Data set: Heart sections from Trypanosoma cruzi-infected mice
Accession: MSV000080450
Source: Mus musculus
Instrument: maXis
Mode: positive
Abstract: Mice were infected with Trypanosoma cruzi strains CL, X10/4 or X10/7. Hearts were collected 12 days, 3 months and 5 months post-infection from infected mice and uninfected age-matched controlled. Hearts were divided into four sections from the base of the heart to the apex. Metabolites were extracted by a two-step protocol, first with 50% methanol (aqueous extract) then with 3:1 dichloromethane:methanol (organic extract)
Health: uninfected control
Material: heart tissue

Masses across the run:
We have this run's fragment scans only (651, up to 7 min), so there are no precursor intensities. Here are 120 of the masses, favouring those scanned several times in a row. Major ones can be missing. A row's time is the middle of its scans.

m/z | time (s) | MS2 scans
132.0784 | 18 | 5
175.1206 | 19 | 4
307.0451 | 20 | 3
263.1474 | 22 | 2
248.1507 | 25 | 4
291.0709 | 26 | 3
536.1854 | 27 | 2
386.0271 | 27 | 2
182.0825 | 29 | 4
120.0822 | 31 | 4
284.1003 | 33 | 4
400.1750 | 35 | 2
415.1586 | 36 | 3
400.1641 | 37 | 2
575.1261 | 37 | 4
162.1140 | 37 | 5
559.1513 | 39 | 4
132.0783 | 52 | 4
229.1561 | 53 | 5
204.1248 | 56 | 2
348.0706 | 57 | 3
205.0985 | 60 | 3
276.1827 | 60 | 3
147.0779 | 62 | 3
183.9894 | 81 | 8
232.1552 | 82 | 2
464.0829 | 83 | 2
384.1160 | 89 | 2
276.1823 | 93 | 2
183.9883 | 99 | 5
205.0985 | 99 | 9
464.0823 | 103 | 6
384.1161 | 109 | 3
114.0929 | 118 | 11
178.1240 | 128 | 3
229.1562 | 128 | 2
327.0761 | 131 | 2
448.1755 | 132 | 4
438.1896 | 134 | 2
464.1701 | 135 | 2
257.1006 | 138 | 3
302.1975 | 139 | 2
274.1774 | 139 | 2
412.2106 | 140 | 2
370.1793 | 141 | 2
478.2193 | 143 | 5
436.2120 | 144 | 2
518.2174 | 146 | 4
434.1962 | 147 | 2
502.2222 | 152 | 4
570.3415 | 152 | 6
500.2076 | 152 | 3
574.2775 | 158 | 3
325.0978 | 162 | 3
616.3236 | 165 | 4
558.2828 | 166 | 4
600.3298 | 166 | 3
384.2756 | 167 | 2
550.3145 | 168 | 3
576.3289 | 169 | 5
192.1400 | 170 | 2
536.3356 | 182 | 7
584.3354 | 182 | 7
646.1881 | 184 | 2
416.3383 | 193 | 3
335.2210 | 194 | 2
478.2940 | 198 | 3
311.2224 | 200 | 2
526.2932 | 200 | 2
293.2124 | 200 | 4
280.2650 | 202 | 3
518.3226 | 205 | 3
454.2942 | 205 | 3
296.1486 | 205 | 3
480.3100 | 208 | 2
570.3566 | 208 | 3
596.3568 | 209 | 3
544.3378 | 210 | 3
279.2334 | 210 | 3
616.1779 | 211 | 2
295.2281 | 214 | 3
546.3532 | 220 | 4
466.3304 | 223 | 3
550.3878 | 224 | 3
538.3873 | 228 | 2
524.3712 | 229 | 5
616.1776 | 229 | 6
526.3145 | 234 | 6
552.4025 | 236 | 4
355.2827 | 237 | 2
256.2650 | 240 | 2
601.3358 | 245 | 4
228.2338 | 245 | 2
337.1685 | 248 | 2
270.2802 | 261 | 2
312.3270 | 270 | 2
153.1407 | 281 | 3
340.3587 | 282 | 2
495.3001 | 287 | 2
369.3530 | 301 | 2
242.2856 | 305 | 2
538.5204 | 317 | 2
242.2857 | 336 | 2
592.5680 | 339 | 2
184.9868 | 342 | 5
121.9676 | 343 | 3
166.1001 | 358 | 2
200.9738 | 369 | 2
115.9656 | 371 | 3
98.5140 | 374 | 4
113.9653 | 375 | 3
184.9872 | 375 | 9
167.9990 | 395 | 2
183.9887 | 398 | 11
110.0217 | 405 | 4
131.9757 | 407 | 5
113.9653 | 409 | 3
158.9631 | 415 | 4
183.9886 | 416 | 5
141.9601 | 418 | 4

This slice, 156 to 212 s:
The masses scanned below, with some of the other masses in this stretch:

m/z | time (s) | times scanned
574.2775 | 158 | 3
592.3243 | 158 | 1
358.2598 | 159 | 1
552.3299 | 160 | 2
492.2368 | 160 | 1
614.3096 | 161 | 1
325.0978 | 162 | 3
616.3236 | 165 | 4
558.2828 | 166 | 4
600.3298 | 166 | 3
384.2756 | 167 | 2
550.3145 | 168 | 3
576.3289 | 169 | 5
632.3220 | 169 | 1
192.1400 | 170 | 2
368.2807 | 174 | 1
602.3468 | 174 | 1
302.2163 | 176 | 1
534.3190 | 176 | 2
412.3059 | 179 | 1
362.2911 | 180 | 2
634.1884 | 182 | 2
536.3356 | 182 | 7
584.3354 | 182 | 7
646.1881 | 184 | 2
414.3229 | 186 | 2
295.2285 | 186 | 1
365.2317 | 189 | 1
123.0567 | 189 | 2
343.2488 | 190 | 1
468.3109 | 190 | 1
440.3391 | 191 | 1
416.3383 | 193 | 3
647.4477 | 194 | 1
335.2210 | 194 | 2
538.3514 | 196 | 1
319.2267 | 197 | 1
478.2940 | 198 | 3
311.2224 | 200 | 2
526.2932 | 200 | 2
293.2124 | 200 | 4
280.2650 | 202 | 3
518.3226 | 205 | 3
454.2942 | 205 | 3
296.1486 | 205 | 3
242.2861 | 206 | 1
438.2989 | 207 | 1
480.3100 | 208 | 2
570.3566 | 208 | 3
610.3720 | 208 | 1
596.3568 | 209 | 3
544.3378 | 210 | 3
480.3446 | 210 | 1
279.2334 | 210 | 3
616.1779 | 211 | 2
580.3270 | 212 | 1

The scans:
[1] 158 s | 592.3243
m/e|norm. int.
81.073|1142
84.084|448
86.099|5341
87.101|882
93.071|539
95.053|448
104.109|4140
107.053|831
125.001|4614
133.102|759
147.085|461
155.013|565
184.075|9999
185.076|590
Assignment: Tentatively 2-(prostaglandin H2)-glycero-3-phosphocholine, CCCCCC(O)C=CC1C2CC(OO2)C1CC=CCCCC(=O)OC(CO)COP(=O)([O-])OCC[N+](C)(C)C or a related isomer (C28H50NO10P, [M+H]+). Estimated probability 0.51. Class: Fatty Acyls.
Possible structures for C28H50NO10P [M+H]+ (probability): 0.16 2-(prostaglandin H2)-glycero-3-phosphocholine, CCCCCC(O)C=CC1C2CC(OO2)C1CC=CCCCC(=O)OC(CO)COP(=O)([O-])OCC[N+](C)(C)C; 0.12 2-(prostaglandin E2)-glycero-3-phosphocholine, CCCCCC(O)C=CC1C(O)CC(=O)C1CC=CCCCC(=O)OC(CO)COP(=O)([O-])OCC[N+](C)(C)C; 0.72 other
Peak assignments: m/z 86.099 C5H12N+; m/z 93.071 C7H9+; m/z 104.109 C5H14NO+; m/z 125.001 C2H6O4P+; m/z 133.102 C10H13+

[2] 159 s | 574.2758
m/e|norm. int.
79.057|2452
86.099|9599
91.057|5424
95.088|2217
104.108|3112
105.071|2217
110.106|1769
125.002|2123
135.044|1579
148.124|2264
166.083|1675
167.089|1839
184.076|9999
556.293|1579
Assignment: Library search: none. Formula: undetermined. Fragments with one fitting formula: 104.108 C5H14NO+, 95.088 C7H11+, 86.099 C5H12N+.

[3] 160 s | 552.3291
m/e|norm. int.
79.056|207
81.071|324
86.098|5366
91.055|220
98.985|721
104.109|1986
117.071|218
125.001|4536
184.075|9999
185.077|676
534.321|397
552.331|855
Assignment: A weak lead: PC 18:1;O, C26H50NO9P, [M+H]+. Estimated probability 0.75.
Peak assignments: m/z 86.098 C5H12N+; m/z 98.985 H4O4P+; m/z 104.109 C5H14NO+; m/z 125.001 C2H6O4P+; m/z 184.075 C5H15NO4P+; m/z 552.331 C26H51NO9P+ (precursor)

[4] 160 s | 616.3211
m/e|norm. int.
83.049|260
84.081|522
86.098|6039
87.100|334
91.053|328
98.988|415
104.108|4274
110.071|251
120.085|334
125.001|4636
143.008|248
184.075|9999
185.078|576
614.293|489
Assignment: A weak lead: LPC 22:6;O3, C30H50NO10P, [M+H]+. Estimated probability 0.65.
Peak assignments: m/z 84.081 C5H10N+; m/z 86.098 C5H12N+; m/z 104.108 C5H14NO+; m/z 125.001 C2H6O4P+; m/z 184.075 C5H15NO4P+

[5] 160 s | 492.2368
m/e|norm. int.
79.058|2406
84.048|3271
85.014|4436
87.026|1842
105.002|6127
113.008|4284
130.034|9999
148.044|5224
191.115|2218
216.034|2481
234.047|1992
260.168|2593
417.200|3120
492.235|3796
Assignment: Tentative composition C21H38N3O8S+. A better scan would help confirm this. Estimated probability 0.72.
Peak assignments: m/z 87.026 C4H7S+; m/z 105.002 C3H5O2S+; m/z 130.034 C5H8NOS+; m/z 148.044 C5H10NO2S+; m/z 216.034 C8H10NO4S+; m/z 234.047 C8H12NO5S+; m/z 417.200 C20H33O7S+ (CH5N3O lost)

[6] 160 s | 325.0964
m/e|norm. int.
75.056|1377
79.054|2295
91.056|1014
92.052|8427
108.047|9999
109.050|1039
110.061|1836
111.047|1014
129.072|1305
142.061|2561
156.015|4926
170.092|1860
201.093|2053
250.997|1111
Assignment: Likely formula C13H16N4O4S ([M+H]+, ion C13H17N4O4S+). Estimated probability 0.93. Class: Benzene and substituted derivatives. A better scan would help confirm this.
Possible structures for C13H16N4O4S [M+H]+ (probability): 0.14 CCOc1cc(NS(=O)(=O)c2ccc(N)cc2)nc(OC)n1 (in silico); 0.04 CCOc1nc(NS(=O)(=O)c2ccc(N)cc2)cc(OC)n1 (in silico); 0.82 other
Peak assignments: m/z 75.056 C2H7N2O+; m/z 79.054 C6H7+; m/z 91.056 C7H7+; m/z 110.061 C6H8NO+; m/z 142.061 C5H8N3O2+ (C8H9NO2S lost); m/z 170.092 C7H12N3O2+ (C6H5NO2S lost)

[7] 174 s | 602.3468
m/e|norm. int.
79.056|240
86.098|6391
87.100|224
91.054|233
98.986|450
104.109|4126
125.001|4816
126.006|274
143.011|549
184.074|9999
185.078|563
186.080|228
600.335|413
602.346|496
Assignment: Likely the lipid PC 22:4;O (C30H52NO9P, [M+H]+). Estimated probability 0.74.
Peak assignments: m/z 86.098 C5H12N+; m/z 98.986 H4O4P+; m/z 104.109 C5H14NO+; m/z 125.001 C2H6O4P+; m/z 143.011 C2H8O5P+; m/z 184.074 C5H15NO4P+; m/z 602.346 C30H53NO9P+ (precursor)

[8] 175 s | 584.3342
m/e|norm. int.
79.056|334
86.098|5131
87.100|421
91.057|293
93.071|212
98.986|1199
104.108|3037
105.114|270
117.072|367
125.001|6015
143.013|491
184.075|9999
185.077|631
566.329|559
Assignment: A weak lead: LPC 22:6;O, C30H50NO8P, [M+H]+. Estimated probability 0.58.
Peak assignments: m/z 86.098 C5H12N+; m/z 98.986 H4O4P+; m/z 104.108 C5H14NO+; m/z 125.001 C2H6O4P+; m/z 184.075 C5H15NO4P+; m/z 566.329 C30H49NO7P+ (H2O lost)

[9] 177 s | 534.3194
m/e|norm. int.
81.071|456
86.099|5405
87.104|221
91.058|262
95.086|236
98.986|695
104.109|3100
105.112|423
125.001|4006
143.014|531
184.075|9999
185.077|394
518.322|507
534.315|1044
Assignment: A weak lead: PC 18:2, C26H48NO8P, [M+H]+. Estimated probability 0.70.
Peak assignments: m/z 81.071 C6H9+; m/z 86.099 C5H12N+; m/z 98.986 H4O4P+; m/z 104.109 C5H14NO+; m/z 125.001 C2H6O4P+

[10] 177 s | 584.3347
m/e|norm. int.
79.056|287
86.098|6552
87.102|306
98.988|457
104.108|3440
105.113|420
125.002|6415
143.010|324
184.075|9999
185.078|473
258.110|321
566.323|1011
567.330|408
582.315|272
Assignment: A weak lead: LPC 22:6;O, C30H50NO8P, [M+H]+. Estimated probability 0.58.
Peak assignments: m/z 86.098 C5H12N+; m/z 104.108 C5H14NO+; m/z 125.002 C2H6O4P+; m/z 184.075 C5H15NO4P+; m/z 566.323 C30H49NO7P+ (H2O lost)

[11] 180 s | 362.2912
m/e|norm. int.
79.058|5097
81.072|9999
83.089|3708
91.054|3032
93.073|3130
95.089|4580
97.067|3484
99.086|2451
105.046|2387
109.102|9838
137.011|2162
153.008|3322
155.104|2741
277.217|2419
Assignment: Likely the lipid FA 18:1;O3 methyl ester (C19H36O5, [M+NH4]+).

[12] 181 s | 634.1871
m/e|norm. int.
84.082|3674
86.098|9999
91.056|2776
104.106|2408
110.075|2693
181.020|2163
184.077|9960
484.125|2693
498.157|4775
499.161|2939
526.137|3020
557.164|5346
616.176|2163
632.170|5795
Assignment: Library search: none. Ranked ion formulas (unconfirmed): C33H33NO10P+ 0.88. If right, neutral C33H32NO10P, [M+H]+. Under C33H33NO10P+: assigned ions: 616.176 C33H31NO9P+, 557.164 C28H30O10P+, 526.137 C33H20NO6+, 104.106 C5H14NO+, 91.056 C7H7+, 86.098 C5H12N+, 84.082 C5H10N+. Precursor loses H2O to 616.176.

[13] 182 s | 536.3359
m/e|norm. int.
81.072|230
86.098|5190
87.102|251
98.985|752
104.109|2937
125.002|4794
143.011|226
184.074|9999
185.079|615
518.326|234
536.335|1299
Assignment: Likely formula C26H50NO8P ([M+H]+, ion C26H51NO8P+). Estimated probability 0.99. Class: Glycerophospholipids.
Peak assignments: m/z 86.098 C5H12N+; m/z 98.985 H4O4P+; m/z 104.109 C5H14NO+; m/z 125.002 C2H6O4P+; m/z 184.074 C5H15NO4P+; m/z 536.335 C26H51NO8P+ (precursor)

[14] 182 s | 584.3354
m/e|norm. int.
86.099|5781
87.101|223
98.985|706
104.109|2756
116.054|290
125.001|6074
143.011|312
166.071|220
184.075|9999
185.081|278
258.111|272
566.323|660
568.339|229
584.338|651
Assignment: A weak lead: LPC 22:6;O, C30H50NO8P, [M+H]+. Estimated probability 0.57.
Peak assignments: m/z 86.099 C5H12N+; m/z 98.985 H4O4P+; m/z 104.109 C5H14NO+; m/z 125.001 C2H6O4P+; m/z 184.075 C5H15NO4P+; m/z 566.323 C30H49NO7P+ (H2O lost); m/z 584.338 C30H51NO8P+ (precursor)

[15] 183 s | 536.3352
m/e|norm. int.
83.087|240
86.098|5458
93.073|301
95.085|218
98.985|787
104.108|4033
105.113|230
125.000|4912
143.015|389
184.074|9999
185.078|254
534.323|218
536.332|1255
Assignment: Likely formula C26H50NO8P ([M+H]+, ion C26H51NO8P+). Estimated probability 0.99. Class: Glycerophospholipids.
Peak assignments: m/z 86.098 C5H12N+; m/z 98.985 H4O4P+; m/z 104.108 C5H14NO+; m/z 125.000 C2H6O4P+; m/z 184.074 C5H15NO4P+

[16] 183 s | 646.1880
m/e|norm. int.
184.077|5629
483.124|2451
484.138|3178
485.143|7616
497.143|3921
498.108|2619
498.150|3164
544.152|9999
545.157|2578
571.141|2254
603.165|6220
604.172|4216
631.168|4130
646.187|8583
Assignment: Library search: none. Formula: undetermined. Precursor loses C6H10O5 to 484.138.

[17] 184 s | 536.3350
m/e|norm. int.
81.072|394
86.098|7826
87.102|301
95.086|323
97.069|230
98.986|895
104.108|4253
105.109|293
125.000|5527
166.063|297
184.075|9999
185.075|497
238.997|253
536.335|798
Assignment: Likely formula C26H50NO8P ([M+H]+, ion C26H51NO8P+). Estimated probability 0.98. Class: Glycerophospholipids.
Peak assignments: m/z 86.098 C5H12N+; m/z 98.986 H4O4P+; m/z 104.108 C5H14NO+; m/z 125.000 C2H6O4P+; m/z 184.075 C5H15NO4P+; m/z 536.335 C26H51NO8P+ (precursor)

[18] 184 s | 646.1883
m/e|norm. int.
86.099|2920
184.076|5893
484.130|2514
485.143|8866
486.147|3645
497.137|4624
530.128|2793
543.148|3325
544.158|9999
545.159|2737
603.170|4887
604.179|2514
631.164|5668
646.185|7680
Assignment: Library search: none. Ranked ion formulas (unconfirmed): C23H36NO20+ 0.08. Precursor loses C2H2O to 604.179, C6H10O5 to 484.130. Fragments with one fitting formula: 86.099 C5H12N+.

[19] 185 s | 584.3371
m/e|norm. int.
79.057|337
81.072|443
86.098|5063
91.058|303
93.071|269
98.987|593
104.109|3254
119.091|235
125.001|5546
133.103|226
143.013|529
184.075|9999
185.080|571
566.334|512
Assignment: A weak lead: LPC 22:6;O, C30H50NO8P, [M+H]+. Estimated probability 0.57.
Peak assignments: m/z 81.072 C6H9+; m/z 86.098 C5H12N+; m/z 98.987 H4O4P+; m/z 104.109 C5H14NO+; m/z 125.001 C2H6O4P+; m/z 184.075 C5H15NO4P+; m/z 566.334 C30H49NO7P+ (H2O lost)

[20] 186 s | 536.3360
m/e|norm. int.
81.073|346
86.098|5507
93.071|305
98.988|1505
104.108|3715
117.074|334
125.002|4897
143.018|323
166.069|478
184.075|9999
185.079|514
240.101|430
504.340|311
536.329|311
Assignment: Likely formula C26H50NO8P ([M+H]+, ion C26H51NO8P+). Estimated probability 0.96. Class: Glycerophospholipids.
Peak assignments: m/z 86.098 C5H12N+; m/z 104.108 C5H14NO+; m/z 125.002 C2H6O4P+; m/z 240.101 C8H19NO5P+

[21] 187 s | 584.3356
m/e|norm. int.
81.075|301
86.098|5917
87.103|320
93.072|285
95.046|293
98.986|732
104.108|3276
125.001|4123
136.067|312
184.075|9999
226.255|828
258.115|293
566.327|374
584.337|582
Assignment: A weak lead: LPC 22:6;O, C30H50NO8P, [M+H]+. Estimated probability 0.57.
Peak assignments: m/z 86.098 C5H12N+; m/z 98.986 H4O4P+; m/z 104.108 C5H14NO+; m/z 125.001 C2H6O4P+; m/z 226.255 C15H32N+; m/z 584.337 C30H51NO8P+ (precursor)

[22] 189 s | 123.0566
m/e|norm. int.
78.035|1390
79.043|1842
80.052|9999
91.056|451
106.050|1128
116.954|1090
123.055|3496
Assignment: The ion is C6H7N2O+. A better scan would help confirm this. Some main peaks are unassigned, so the spectrum may be mixed.

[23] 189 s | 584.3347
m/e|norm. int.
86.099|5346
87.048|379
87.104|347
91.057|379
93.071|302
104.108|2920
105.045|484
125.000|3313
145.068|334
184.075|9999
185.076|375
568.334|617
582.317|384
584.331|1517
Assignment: A weak lead: LPC 22:6;O, C30H50NO8P, [M+H]+. Estimated probability 0.57.
Peak assignments: m/z 86.099 C5H12N+; m/z 104.108 C5H14NO+; m/z 125.000 C2H6O4P+

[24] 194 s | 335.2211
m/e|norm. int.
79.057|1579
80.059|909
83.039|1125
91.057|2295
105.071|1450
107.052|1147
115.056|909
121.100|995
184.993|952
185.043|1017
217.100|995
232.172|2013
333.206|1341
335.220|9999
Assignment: The ion is C20H31O4+. A better scan would help confirm this.

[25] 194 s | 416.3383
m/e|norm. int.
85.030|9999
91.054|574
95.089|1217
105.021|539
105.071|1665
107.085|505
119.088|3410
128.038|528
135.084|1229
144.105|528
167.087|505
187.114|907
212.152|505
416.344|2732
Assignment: Tentative composition C23H46NO5+. A better scan would help confirm this. Estimated probability 0.75.
Peak assignments: m/z 85.030 C4H5O2+; m/z 91.054 C7H7+; m/z 105.071 C8H9+; m/z 107.085 C8H11+; m/z 119.088 C9H11+; m/z 167.087 C13H11+; m/z 187.114 C13H15O+; m/z 416.344 C23H46NO5+ (precursor)

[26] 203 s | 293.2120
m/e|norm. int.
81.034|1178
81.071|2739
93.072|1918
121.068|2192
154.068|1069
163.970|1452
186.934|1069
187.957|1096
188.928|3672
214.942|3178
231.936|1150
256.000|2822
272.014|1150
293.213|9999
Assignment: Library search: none. Formula: undetermined. Fragments with one fitting formula: 93.072 C7H9+, 81.071 C6H9+.

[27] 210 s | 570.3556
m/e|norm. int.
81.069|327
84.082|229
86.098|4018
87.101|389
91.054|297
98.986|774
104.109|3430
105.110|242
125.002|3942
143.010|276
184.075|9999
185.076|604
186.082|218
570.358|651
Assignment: Level 3: LPC 22:5 | C30H52NO7P | [M+H]+.
Peak assignments: m/z 86.098 C5H12N+; m/z 98.986 H4O4P+; m/z 104.109 C5H14NO+; m/z 125.002 C2H6O4P+; m/z 570.358 C30H53NO7P+ (precursor)

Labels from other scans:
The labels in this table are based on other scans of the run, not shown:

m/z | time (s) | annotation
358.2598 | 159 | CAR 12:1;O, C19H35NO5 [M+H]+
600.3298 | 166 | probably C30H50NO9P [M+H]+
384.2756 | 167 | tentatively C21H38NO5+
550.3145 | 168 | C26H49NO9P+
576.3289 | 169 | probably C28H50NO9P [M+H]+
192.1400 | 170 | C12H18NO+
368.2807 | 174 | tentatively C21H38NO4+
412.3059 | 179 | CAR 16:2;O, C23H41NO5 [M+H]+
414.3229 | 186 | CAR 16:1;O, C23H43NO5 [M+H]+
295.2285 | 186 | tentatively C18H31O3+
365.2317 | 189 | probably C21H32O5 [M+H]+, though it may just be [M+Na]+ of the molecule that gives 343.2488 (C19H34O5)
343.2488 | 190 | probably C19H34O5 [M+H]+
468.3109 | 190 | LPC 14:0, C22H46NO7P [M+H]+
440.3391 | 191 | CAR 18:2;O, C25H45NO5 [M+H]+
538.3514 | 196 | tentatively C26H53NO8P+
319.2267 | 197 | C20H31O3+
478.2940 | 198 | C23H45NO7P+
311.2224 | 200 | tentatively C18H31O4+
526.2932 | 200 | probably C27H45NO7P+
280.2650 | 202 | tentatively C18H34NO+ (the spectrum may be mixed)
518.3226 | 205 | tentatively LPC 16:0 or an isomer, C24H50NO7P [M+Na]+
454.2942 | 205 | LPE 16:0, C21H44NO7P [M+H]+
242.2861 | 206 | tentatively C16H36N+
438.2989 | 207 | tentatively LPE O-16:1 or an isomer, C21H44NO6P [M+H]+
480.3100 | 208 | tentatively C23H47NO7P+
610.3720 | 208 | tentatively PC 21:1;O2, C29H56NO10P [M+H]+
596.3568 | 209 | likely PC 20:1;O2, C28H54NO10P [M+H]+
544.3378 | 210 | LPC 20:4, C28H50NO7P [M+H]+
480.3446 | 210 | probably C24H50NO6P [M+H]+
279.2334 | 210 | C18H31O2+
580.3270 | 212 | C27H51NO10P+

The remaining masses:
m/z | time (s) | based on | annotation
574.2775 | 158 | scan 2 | unknown
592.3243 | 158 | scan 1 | tentatively 2-(prostaglandin H2)-glycero-3-phosphocholine or an isomer, C28H50NO10P [M+H]+
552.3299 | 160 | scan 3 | tentatively PC 18:1;O, C26H50NO9P [M+H]+
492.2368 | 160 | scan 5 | tentatively C21H38N3O8S+
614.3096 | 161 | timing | probably [M+Na]+ of the molecule that gives 592.3243 (C28H50NO10P)
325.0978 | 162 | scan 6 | probably C13H16N4O4S [M+H]+
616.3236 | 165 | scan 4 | tentatively LPC 22:6;O3, C30H50NO10P [M+H]+
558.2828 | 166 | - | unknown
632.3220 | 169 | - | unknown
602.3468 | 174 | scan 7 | likely PC 22:4;O, C30H52NO9P [M+H]+
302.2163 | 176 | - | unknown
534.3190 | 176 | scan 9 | tentatively PC 18:2, C26H48NO8P [M+H]+
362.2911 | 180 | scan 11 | likely FA 18:1;O3 methyl ester, C19H36O5 [M+NH4]+
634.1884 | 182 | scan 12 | unknown
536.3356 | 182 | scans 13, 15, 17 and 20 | probably C26H50NO8P [M+H]+
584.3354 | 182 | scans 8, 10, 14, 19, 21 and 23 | tentatively LPC 22:6;O, C30H50NO8P [M+H]+
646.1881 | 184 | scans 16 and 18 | unknown
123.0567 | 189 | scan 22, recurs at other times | probably C6H7N2O+ (the spectrum may be mixed) (perhaps background, or a peak's tail)
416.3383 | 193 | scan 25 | tentatively C23H46NO5+
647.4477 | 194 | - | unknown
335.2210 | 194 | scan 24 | probably C20H31O4+
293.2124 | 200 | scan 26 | unknown
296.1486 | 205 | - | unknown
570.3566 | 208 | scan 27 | LPC 22:5, C30H52NO7P [M+H]+
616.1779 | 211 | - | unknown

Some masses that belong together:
- At 158 s, 2 masses probably come from one molecule, tentatively 2-(prostaglandin H2)-glycero-3-phosphocholine or an isomer (C28H50NO10P): 592.3243 [M+H]+ and 614.3096 [M+Na]+.